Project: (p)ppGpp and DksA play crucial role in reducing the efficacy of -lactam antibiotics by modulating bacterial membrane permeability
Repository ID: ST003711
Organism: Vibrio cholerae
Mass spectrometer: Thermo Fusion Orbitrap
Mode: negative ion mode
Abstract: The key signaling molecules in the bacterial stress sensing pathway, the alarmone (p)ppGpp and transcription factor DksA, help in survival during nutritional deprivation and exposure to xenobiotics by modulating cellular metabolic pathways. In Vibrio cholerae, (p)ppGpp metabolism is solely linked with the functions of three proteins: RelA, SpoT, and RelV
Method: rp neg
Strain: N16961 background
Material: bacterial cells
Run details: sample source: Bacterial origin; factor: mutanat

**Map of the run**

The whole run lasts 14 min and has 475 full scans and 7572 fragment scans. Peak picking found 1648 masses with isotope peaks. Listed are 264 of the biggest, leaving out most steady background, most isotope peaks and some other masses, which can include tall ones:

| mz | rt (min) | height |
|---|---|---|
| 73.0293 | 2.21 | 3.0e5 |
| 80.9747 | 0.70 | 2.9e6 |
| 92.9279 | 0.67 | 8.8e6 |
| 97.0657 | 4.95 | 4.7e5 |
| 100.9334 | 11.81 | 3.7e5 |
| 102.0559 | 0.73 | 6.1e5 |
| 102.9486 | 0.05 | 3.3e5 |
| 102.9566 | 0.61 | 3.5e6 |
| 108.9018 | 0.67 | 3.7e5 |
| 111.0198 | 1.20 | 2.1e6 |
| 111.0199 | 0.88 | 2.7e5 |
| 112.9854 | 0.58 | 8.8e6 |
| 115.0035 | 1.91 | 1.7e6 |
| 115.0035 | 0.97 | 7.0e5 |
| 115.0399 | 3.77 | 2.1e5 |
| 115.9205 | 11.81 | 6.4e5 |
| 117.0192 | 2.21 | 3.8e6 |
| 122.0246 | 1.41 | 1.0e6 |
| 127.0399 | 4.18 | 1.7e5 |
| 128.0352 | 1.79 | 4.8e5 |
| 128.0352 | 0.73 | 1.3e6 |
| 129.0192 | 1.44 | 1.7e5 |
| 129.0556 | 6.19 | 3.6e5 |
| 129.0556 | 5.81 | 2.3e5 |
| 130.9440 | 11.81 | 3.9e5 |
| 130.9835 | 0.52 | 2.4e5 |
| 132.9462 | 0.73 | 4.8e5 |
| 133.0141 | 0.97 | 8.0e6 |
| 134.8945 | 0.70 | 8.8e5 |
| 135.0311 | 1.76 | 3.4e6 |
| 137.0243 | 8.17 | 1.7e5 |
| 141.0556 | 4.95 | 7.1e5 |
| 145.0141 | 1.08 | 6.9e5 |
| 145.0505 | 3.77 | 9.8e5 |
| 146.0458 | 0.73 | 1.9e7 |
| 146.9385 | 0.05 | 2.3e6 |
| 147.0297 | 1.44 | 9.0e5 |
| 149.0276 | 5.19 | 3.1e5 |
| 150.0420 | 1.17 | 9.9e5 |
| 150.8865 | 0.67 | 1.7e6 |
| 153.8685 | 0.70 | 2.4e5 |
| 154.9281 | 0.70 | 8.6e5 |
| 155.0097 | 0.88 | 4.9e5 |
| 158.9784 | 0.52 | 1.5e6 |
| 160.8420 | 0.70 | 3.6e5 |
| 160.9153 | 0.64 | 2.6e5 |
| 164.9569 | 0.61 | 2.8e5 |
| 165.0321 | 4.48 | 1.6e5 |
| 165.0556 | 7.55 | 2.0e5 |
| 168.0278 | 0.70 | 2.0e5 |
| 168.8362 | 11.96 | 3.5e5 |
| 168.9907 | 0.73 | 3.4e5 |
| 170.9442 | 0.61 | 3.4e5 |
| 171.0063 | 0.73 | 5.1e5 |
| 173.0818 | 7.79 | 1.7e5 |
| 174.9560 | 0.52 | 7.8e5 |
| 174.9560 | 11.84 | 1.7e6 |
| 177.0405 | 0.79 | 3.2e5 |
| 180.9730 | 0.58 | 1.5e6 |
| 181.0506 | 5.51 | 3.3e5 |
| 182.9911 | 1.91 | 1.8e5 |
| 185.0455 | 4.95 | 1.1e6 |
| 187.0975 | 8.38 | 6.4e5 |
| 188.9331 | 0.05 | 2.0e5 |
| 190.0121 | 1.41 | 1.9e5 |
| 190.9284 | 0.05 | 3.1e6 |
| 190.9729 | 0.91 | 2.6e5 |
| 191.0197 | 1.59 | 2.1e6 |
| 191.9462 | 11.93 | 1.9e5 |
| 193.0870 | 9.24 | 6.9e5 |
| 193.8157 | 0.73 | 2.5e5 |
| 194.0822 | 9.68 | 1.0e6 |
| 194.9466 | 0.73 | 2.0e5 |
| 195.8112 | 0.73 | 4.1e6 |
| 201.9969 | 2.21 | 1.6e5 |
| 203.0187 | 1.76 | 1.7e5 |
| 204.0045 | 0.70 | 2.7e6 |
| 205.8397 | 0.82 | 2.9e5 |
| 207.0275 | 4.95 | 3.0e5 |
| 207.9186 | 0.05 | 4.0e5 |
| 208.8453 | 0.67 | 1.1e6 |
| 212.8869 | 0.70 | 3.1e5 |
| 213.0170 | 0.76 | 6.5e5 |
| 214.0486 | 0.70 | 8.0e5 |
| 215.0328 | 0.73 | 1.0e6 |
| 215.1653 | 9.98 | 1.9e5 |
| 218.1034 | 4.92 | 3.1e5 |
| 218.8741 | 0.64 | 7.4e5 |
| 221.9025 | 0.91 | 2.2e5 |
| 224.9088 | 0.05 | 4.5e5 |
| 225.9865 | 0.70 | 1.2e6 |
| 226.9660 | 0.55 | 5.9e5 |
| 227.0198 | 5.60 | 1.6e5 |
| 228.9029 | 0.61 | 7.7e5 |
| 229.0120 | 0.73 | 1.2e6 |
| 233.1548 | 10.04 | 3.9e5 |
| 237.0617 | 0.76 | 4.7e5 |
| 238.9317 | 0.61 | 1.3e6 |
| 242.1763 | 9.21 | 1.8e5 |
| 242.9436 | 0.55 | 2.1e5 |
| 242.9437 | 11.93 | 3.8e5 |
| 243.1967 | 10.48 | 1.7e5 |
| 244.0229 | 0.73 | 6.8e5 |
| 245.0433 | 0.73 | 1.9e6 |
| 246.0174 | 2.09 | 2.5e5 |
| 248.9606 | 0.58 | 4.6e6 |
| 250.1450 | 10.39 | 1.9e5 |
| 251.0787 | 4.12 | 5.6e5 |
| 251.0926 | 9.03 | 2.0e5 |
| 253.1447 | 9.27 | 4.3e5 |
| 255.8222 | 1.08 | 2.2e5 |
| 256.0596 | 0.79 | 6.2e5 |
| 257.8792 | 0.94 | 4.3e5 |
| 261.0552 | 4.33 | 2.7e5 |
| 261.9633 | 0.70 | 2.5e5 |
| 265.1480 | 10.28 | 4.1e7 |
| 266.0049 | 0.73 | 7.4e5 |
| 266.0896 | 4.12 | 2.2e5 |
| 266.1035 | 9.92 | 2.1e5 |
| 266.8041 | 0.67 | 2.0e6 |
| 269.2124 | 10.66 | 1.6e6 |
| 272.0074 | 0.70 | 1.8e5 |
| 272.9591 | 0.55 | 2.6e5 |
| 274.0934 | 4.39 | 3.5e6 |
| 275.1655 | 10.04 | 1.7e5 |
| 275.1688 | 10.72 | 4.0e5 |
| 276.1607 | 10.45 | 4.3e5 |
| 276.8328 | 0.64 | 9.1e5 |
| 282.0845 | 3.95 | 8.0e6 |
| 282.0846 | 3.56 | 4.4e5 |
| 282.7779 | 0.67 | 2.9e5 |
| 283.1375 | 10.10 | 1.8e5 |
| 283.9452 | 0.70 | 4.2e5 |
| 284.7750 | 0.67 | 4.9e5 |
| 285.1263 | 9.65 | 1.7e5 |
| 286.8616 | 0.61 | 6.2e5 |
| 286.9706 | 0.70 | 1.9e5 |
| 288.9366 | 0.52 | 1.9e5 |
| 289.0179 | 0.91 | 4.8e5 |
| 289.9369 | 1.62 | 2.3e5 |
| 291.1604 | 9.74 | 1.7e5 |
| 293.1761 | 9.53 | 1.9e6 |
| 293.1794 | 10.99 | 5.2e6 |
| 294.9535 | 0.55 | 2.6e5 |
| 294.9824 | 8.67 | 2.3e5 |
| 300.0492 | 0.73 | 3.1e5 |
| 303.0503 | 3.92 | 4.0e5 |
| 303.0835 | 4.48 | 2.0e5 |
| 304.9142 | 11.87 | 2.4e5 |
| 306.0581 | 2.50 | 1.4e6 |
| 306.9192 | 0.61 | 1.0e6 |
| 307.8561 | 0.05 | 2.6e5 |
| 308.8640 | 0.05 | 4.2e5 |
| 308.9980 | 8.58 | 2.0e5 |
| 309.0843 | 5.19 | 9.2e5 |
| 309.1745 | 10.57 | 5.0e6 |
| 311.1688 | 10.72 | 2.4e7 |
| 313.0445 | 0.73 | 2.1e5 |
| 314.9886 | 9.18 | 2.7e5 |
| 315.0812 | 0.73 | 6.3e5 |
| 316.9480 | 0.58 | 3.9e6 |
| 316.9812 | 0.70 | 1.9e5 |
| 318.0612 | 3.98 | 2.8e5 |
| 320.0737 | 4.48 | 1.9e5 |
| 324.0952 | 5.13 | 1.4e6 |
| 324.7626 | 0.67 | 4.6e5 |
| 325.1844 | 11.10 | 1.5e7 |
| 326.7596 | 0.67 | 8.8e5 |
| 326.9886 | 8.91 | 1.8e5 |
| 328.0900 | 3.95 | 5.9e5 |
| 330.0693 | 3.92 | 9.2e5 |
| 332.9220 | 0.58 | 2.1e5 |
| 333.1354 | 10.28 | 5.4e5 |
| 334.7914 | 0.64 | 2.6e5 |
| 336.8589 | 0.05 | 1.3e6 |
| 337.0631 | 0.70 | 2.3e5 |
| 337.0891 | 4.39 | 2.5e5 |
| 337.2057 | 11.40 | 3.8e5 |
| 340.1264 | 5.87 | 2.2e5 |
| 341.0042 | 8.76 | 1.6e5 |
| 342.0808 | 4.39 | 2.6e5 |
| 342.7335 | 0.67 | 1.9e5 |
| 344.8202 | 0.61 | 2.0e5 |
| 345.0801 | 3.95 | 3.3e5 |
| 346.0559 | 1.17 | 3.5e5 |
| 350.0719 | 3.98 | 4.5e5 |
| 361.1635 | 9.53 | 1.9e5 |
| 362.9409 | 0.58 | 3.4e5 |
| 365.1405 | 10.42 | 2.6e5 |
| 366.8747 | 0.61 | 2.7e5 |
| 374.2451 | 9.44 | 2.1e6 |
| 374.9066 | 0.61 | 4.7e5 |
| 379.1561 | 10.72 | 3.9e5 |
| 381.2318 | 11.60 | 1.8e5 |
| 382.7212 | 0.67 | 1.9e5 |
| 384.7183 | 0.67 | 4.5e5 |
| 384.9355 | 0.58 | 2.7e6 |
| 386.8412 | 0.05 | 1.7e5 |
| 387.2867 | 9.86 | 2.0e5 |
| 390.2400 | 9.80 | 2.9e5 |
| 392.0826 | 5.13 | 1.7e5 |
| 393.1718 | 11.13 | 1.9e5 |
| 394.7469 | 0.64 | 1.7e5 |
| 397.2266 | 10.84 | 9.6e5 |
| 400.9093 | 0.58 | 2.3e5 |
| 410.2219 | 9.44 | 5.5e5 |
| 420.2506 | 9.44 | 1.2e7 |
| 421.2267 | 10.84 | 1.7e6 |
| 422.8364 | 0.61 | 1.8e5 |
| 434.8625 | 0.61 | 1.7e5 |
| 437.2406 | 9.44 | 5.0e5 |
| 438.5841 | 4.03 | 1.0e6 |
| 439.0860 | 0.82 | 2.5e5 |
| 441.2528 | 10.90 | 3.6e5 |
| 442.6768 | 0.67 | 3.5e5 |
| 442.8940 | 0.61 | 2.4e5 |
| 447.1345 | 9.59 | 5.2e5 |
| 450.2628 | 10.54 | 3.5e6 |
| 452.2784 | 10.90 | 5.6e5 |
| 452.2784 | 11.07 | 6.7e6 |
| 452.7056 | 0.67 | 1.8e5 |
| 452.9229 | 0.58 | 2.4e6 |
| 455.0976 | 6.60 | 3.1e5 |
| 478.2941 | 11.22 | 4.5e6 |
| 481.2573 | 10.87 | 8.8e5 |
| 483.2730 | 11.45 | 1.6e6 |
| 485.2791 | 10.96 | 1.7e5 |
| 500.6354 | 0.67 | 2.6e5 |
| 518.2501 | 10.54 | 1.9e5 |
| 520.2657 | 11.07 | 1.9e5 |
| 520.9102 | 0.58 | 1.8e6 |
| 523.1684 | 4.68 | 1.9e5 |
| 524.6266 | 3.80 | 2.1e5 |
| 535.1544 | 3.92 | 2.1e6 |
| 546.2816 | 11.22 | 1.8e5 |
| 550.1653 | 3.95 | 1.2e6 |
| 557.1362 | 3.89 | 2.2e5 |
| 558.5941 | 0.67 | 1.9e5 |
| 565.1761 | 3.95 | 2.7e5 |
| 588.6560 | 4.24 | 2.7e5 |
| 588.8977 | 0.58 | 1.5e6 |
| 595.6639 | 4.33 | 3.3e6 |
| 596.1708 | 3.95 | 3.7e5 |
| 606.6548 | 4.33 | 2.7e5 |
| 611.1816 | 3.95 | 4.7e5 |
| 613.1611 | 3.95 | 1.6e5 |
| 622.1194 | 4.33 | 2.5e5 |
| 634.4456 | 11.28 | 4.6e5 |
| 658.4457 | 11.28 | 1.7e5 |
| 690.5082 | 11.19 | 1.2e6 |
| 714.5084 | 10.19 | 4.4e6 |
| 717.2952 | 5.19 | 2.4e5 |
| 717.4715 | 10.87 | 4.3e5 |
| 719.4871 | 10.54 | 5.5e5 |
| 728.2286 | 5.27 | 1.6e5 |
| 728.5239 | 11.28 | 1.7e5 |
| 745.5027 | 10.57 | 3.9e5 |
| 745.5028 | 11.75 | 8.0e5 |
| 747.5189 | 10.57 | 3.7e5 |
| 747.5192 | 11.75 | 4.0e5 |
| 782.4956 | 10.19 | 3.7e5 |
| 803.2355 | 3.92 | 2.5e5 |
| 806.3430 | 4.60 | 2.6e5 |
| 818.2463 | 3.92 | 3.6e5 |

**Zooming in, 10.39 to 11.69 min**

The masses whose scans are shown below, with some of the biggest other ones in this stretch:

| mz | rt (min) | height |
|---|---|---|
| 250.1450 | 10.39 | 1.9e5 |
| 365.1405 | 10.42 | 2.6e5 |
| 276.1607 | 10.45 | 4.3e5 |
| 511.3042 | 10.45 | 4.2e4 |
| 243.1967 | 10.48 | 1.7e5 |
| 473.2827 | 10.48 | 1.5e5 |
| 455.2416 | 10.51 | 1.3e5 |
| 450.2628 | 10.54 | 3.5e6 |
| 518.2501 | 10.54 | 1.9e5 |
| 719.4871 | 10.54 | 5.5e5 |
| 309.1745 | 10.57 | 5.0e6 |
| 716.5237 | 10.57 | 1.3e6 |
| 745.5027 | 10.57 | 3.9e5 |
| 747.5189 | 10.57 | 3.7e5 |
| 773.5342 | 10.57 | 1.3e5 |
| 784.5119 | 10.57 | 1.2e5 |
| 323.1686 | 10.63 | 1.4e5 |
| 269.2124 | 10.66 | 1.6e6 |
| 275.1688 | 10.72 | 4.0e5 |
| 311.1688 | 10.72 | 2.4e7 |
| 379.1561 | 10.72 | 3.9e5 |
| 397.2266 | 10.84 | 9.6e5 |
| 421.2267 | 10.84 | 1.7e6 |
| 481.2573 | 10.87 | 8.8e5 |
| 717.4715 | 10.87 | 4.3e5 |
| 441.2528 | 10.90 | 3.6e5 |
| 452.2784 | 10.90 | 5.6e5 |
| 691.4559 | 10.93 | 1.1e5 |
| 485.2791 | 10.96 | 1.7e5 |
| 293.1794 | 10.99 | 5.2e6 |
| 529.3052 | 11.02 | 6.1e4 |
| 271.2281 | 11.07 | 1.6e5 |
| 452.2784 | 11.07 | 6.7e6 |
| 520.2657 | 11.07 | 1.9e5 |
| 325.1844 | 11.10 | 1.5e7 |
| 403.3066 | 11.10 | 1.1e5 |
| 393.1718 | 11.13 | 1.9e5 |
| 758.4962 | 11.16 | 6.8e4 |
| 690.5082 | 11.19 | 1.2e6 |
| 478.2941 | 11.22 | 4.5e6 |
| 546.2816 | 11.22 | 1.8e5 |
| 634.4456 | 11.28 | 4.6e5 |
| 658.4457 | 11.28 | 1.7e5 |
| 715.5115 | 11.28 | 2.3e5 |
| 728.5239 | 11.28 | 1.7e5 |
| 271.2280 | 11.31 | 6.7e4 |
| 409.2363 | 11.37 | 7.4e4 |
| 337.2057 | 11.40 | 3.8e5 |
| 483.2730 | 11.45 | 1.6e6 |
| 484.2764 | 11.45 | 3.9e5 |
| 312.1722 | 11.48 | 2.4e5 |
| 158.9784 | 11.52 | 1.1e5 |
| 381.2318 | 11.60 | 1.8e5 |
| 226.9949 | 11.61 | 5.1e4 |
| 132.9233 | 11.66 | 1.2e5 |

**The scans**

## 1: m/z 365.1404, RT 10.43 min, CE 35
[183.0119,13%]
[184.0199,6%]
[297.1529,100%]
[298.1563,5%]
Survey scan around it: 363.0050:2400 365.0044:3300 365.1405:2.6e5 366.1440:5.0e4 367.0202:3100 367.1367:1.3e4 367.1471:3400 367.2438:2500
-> C17H26NaO5S-; most likely C16H26O3S as [M-H+HCOONa]-. No structure assigned. Confidence 0.93. Likely class: Benzene and substituted derivatives. Another ion of the same compound would help confirm this.
Peak formulas, by exact mass:
183.0119: C8H7O3S-
297.1529: C16H25O3S- (loss of CHNaO2)

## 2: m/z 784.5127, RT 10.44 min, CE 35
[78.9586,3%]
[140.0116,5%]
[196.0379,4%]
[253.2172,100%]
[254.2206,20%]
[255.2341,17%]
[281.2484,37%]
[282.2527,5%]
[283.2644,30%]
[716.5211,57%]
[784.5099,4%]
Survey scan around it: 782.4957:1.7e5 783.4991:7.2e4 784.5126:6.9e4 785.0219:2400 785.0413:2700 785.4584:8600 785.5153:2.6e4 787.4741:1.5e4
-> Probably PE 34:1, C39H76NO8P, as [M-H+HCOONa]-. Another ion of the same compound would help confirm this. Confidence 0.90.
Peak formulas, by exact mass:
253.2172: C16H29O2-
281.2484: C18H33O2-
283.2644: C18H35O2-
784.5099: C40H76NNaO10P- (precursor)

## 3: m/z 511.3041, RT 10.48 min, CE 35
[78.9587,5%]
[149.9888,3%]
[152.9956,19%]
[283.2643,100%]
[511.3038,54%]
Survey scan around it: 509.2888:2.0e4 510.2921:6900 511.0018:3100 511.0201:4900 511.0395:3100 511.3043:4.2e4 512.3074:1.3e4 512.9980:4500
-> A weak lead: LPG 18:0, C24H49O9P, [M-H]-. Confidence 0.58.
Peak formulas, by exact mass:
78.9587: O3P-
152.9956: C3H6O5P-
283.2643: C18H35O2-
511.3038: C24H48O9P- (precursor)

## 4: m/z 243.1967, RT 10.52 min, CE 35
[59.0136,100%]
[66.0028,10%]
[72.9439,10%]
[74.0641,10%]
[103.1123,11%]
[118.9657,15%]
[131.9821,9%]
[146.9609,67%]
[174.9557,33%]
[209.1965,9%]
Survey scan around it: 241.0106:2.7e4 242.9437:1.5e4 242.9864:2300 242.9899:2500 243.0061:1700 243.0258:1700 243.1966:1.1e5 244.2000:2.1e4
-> C14H27O3-; most likely C14H28O3 as [M-H]-. No structure assigned. Much of the strong signal is not assigned to this ion.

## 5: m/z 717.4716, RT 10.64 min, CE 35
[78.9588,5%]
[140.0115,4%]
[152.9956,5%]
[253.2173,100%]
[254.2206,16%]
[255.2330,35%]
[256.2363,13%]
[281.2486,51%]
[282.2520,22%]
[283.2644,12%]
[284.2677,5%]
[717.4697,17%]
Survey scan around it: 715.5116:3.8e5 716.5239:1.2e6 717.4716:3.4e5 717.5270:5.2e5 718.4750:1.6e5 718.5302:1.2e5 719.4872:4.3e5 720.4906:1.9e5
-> C38H70O10P-; most likely C38H71O10P as [M-H]-. No structure assigned. Confidence 0.99. Likely class: Glycerophospholipids.
Peak formulas, by exact mass:
78.9588: O3P-
152.9956: C3H6O5P-
253.2173: C16H29O2-
255.2330: C16H31O2-
281.2486: C18H33O2-
283.2644: C18H35O2-
717.4697: C38H70O10P- (precursor)

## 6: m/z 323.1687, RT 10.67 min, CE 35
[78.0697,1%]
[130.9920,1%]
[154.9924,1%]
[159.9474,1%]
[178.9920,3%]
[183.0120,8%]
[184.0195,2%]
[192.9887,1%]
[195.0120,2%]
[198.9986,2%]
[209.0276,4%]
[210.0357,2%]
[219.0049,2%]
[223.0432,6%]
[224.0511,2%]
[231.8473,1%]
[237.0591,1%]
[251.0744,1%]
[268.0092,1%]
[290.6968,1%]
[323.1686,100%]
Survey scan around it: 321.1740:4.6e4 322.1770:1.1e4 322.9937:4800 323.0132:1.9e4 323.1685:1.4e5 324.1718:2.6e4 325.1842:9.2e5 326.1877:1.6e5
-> C18H27O3S-; most likely C18H28O3S as [M-H]-. No structure assigned. Confidence 0.98. Likely class: Tetralins.
Peak formulas, by exact mass:
183.0120: C8H7O3S-
184.0195: C8H8O3S-•
195.0120: C9H7O3S-
209.0276: C10H9O3S-
210.0357: C10H10O3S-•
223.0432: C11H11O3S-
224.0511: C11H12O3S-•
237.0591: C12H13O3S- (loss of C6H14)
251.0744: C13H15O3S- (loss of C5H12)
323.1686: C18H27O3S- (precursor)
Possible structures for C18H28O3S [M-H]- (probability):
CCCCCCCC1CCC(C)c2ccc(S(=O)(=O)O)cc21, p=0.17
CCCCCCCCC1CCCc2ccc(S(=O)(=O)O)cc21 (in silico), p=0.03
something else, p=0.80

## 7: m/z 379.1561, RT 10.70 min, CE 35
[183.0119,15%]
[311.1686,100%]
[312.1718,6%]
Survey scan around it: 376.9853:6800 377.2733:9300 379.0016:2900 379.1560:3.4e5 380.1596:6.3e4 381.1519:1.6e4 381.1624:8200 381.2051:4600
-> C18H28NaO5S-; most likely C17H28O3S as [M-H+HCOONa]-. No structure assigned. Confidence 0.93. Likely class: Benzene and substituted derivatives. Another ion of the same compound would help confirm this.
Peak formulas, by exact mass:
183.0119: C8H7O3S-
311.1686: C17H27O3S- (loss of CHNaO2)

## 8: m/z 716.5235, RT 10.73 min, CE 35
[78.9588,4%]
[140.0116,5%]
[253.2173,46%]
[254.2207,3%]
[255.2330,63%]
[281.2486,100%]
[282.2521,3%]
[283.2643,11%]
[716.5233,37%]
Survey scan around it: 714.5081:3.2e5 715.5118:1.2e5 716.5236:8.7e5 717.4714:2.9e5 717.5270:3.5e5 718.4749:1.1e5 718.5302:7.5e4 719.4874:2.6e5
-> This mass peaks at the same time as that of scan 2, and the two masses fit one molecule, C39H76NO8P, as [M-H+HCOONa]- there and [M-H]- here. Level 3: PE 16:0_18:1 | C39H76NO8P | [M-H]-.
Peak formulas, by exact mass:
140.0116: C2H7NO4P-
253.2173: C16H29O2-
255.2330: C16H31O2-
281.2486: C18H33O2-
283.2643: C18H35O2-
716.5233: C39H75NO8P- (precursor)

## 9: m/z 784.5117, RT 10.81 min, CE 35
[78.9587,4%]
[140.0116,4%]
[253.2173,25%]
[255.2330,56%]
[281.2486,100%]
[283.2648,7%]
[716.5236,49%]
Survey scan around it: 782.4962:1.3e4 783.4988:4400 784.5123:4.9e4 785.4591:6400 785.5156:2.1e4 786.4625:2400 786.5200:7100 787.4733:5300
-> A weak lead: PE 34:1, C39H76NO8P, [M-H+HCOONa]-. Another ion of the same compound would help confirm this. Confidence 0.53.
Peak formulas, by exact mass:
253.2173: C16H29O2-
255.2330: C16H31O2-
281.2486: C18H33O2-
716.5236: C39H75NO8P- (loss of CHNaO2)

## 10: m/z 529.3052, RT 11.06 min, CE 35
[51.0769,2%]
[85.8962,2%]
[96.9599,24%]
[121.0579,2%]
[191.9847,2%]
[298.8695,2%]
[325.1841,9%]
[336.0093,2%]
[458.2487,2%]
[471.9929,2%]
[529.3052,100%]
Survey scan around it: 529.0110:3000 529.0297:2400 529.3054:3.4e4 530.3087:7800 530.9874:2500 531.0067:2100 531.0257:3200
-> C24H49O10S-; most likely C24H50O10S as [M-H]-. No structure assigned. Confidence 0.90. Likely class: Organic sulfuric acids and derivatives. This scan alone may not settle the call.
Peak formulas, by exact mass:
96.9599: HO4S-
529.3052: C24H49O10S- (precursor)
Possible structures for C24H50O10S [M-H]- (probability):
CCCCCCCCCCCCOCCOCCOCCOCCOCCOCCOS(=O)(=O)O, p=0.43
something else, p=0.57

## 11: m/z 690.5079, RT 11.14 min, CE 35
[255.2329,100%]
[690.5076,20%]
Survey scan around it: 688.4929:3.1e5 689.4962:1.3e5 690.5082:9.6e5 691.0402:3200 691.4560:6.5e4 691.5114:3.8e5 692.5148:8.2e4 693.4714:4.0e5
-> phosphatidylethanolamine; PE 16:0_16:0; C37H74NO8P; [M-H]-.
Peak formulas, by exact mass:
255.2329: C16H31O2-
690.5076: C37H73NO8P- (precursor)

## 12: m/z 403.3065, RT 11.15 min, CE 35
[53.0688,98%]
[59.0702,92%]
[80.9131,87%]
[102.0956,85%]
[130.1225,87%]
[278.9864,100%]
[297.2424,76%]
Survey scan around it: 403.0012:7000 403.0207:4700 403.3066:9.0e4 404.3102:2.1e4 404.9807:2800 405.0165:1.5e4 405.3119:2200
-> Ion formula probably C22H43O6-. Much of the strong signal is not assigned to this ion.

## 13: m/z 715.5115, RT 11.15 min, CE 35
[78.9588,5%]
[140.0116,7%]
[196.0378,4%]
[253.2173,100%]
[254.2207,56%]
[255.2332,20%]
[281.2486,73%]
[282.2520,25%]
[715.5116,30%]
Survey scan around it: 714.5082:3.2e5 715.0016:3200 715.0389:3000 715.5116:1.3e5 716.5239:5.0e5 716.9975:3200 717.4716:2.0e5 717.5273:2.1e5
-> [M-H]- of PE 34:2, C39H74NO8P. The selected precursor is its M+1 isotope peak. Confidence 0.91.

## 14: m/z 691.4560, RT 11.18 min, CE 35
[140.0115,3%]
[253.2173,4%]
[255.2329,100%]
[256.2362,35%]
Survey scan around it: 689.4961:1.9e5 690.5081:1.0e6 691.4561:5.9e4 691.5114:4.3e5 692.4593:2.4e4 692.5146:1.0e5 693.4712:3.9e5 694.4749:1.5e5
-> Ion formula C36H68O10P-; adduct and structure open. Confidence 1.00. Likely class: Glycerophospholipids.
Peak formulas, by exact mass:
253.2173: C16H29O2-
255.2329: C16H31O2-

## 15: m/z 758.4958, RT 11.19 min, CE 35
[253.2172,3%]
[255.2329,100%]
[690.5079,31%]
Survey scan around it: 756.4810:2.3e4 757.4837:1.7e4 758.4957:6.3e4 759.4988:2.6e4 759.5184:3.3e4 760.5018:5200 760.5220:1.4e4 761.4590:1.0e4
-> Comes out with scan 11, and the two masses fit one molecule, C37H74NO8P, as [M-H]- there and [M-H+HCOONa]- here. Probably PE 32:0, C37H74NO8P, as [M-H+HCOONa]-. Another ion of the same compound would help confirm this. Confidence 0.74.
Peak formulas, by exact mass:
255.2329: C16H31O2-
690.5079: C37H73NO8P- (loss of CHNaO2)

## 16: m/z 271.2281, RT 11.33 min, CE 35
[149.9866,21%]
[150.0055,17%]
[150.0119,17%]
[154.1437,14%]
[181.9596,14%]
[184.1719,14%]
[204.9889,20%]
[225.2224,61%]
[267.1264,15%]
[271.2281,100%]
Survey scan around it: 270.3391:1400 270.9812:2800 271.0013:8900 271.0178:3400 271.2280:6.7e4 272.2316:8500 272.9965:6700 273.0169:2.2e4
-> Ion formula C16H31O3-; adduct and structure open.

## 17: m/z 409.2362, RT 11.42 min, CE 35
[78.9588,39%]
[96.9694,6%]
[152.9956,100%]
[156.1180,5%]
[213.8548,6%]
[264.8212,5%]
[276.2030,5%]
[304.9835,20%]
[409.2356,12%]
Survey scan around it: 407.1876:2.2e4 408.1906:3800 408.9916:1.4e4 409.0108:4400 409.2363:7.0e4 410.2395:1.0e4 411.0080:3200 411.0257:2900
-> Ion formula C19H38O7P-; adduct and structure open. Confidence 1.00. Likely class: Glycerophospholipids. May be an in-source fragment.
Peak formulas, by exact mass:
78.9588: O3P-
96.9694: H2O4P-
152.9956: C3H6O5P-
409.2356: C19H38O7P- (precursor)

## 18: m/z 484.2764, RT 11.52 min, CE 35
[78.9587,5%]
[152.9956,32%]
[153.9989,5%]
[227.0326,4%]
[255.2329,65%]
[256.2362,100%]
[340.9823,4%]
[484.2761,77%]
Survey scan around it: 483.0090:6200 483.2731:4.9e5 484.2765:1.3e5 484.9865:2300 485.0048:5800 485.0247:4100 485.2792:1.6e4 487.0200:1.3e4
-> Ion formula C22H44O9P-; adduct and structure open. The selected precursor is its M+1 isotope peak.

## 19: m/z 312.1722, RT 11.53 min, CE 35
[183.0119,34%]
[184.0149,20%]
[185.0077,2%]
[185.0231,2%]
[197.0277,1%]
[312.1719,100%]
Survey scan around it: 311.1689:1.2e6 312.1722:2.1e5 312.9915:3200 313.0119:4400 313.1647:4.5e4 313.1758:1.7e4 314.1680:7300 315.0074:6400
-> C17H27O3S-; most likely C17H28O3S as [M-H]-. No structure assigned. Confidence 0.93. Likely class: Benzene and substituted derivatives. The selected precursor is its M+1 isotope peak.

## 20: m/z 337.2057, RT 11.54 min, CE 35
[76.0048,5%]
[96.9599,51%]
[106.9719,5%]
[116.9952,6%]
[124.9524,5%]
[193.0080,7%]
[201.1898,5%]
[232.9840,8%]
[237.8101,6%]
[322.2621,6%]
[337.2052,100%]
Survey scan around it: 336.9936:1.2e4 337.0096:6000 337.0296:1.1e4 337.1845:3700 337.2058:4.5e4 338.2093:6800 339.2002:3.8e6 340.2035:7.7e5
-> [M-H]- of C16H34O5S; probably 2-tetradecoxyethyl hydrogen sulfate, CCCCCCCCCCCCCCOCCOS(=O)(=O)O or a near isomer. Confidence 0.75. Likely class: Organic sulfuric acids and derivatives. This scan alone may not settle the call.
Peak formulas, by exact mass:
96.9599: HO4S-
337.2052: C16H33O5S- (precursor)

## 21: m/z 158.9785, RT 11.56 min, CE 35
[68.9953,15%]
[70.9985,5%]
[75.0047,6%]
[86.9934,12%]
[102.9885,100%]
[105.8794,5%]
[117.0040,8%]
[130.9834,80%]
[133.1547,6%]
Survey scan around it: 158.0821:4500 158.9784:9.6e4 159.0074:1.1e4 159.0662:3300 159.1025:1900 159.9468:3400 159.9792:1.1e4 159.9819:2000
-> Probably not a sample metabolite as such: magnesium adduct ion, MgC3H3O6-. Confidence 0.86.

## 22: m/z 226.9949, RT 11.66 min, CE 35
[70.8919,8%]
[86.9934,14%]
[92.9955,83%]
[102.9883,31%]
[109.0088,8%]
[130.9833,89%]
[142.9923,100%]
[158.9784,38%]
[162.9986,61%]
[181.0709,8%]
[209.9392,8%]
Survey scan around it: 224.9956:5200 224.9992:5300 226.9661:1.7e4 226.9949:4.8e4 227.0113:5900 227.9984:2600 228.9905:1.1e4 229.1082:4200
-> Ion formula C5H2F7O2-; adduct and structure open. Confidence 0.99.
Peak formulas, by exact mass:
92.9955: C3F3-
142.9923: C4F5- (loss of CH2F2O2)
162.9986: C4HF6- (loss of CHFO2)

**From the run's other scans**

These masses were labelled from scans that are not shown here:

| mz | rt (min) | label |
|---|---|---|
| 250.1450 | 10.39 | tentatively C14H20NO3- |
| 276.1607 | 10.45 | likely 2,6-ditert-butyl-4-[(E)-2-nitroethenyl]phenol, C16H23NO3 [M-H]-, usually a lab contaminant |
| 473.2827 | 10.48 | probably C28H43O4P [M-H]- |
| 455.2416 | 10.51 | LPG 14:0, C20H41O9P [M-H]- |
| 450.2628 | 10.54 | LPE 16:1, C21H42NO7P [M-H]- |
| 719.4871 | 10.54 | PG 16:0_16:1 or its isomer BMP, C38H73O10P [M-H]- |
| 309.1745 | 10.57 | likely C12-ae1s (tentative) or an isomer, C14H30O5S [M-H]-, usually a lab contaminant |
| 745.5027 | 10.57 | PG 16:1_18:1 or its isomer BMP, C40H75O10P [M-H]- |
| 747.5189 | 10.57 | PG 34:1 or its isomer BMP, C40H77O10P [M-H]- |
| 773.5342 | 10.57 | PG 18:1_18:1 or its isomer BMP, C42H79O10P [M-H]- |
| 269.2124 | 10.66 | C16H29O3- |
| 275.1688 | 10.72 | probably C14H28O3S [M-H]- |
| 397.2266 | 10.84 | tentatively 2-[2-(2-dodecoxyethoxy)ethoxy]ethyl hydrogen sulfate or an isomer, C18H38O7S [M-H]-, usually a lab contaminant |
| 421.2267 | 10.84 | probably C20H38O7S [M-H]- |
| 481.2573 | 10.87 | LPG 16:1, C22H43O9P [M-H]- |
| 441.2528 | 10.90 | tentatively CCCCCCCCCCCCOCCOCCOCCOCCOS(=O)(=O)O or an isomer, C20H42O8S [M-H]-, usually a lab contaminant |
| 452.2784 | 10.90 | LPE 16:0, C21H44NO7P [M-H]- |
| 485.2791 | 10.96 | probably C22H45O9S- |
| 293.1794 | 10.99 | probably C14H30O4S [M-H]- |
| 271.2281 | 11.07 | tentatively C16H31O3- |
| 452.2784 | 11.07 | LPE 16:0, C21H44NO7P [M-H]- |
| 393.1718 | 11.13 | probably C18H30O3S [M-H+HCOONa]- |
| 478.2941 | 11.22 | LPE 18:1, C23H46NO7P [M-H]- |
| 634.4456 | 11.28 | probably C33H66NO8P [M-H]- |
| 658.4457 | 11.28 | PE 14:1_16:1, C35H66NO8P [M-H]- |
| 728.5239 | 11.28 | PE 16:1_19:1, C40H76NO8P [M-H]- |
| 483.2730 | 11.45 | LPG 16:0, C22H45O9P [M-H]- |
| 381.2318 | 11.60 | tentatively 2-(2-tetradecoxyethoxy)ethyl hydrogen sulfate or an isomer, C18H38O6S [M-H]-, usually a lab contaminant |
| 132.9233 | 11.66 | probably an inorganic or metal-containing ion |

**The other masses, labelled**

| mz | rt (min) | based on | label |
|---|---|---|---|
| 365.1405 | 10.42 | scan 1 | probably C16H26O3S [M-H+HCOONa]- |
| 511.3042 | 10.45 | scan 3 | tentatively LPG 18:0, C24H49O9P [M-H]- |
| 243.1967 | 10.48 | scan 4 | probably C14H28O3 [M-H]- (the spectrum may be mixed) |
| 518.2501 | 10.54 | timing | probably [M-H+HCOONa]- of the molecule that gives 450.2628 (LPE 16:1) |
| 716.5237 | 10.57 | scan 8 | PE 16:0_18:1, C39H76NO8P [M-H]- |
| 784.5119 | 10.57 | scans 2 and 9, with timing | probably [M-H+HCOONa]- of the molecule that gives 716.5237 (PE 16:0_18:1) |
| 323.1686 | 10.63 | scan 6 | probably C18H28O3S [M-H]- |
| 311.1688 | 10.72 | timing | probably [M-H]- of the molecule that gives 379.1561 (C17H28O3S) |
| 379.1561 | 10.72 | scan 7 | probably C17H28O3S [M-H+HCOONa]- |
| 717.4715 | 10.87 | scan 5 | probably C38H71O10P [M-H]- |
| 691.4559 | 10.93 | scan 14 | C36H68O10P- |
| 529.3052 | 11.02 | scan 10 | probably C24H50O10S [M-H]- |
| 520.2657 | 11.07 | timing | probably [M-H+HCOONa]- of the molecule that gives 452.2784 (LPE 16:0) |
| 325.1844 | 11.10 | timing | probably [M-H]- of the molecule that gives 393.1718 (C18H30O3S) |
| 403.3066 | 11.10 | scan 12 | tentatively C22H43O6- (the spectrum may be mixed) |
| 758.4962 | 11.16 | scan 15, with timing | probably [M-H+HCOONa]- of the molecule that gives 690.5082 (PE 16:0_16:0) |
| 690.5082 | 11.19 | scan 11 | PE 16:0_16:0, C37H74NO8P [M-H]- |
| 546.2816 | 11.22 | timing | probably [M-H+HCOONa]- of the molecule that gives 478.2941 (LPE 18:1) |
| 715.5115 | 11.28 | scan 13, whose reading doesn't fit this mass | not assigned |
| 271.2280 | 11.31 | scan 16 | probably C16H31O3- |
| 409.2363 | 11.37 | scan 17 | C19H38O7P- |
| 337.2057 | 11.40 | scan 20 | likely 2-tetradecoxyethyl hydrogen sulfate or an isomer, C16H34O5S [M-H]-, usually a lab contaminant |
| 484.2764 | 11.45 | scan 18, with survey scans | probably an isotope peak of 483.2730 |
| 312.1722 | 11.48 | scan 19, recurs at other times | perhaps an isotope peak of C17H27O3S- (perhaps background, or a peak's tail) |
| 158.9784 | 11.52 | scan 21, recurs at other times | probably a magnesium adduct ion (perhaps background, or a peak's tail) |
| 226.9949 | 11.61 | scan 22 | C5H2F7O2- |

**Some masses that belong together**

- At 10.54 min, 2 masses probably come from one molecule, LPE 16:1 (C21H42NO7P): 450.2628 [M-H]- and 518.2501 [M-H+HCOONa]-.
- At 10.57 min, 2 masses probably come from one molecule, PE 16:0_18:1 (C39H76NO8P): 716.5237 [M-H]- and 784.5119 [M-H+HCOONa]-.
- At 10.72 min, 2 masses probably come from one molecule, C17H28O3S: 379.1561 [M-H+HCOONa]- and 311.1688 [M-H]-.
- At 11.07 min, 2 masses probably come from one molecule, LPE 16:0 (C21H44NO7P): 452.2784 [M-H]- and 520.2657 [M-H+HCOONa]-.
- At 11.13 min, 2 masses probably come from one molecule, C18H30O3S: 393.1718 [M-H+HCOONa]- and 325.1844 [M-H]-.
- At 11.19 min, 2 masses probably come from one molecule, PE 16:0_16:0 (C37H74NO8P): 690.5082 [M-H]- and 758.4962 [M-H+HCOONa]-.
- At 11.22 min, 2 masses probably come from one molecule, LPE 18:1 (C23H46NO7P): 478.2941 [M-H]- and 546.2816 [M-H+HCOONa]-.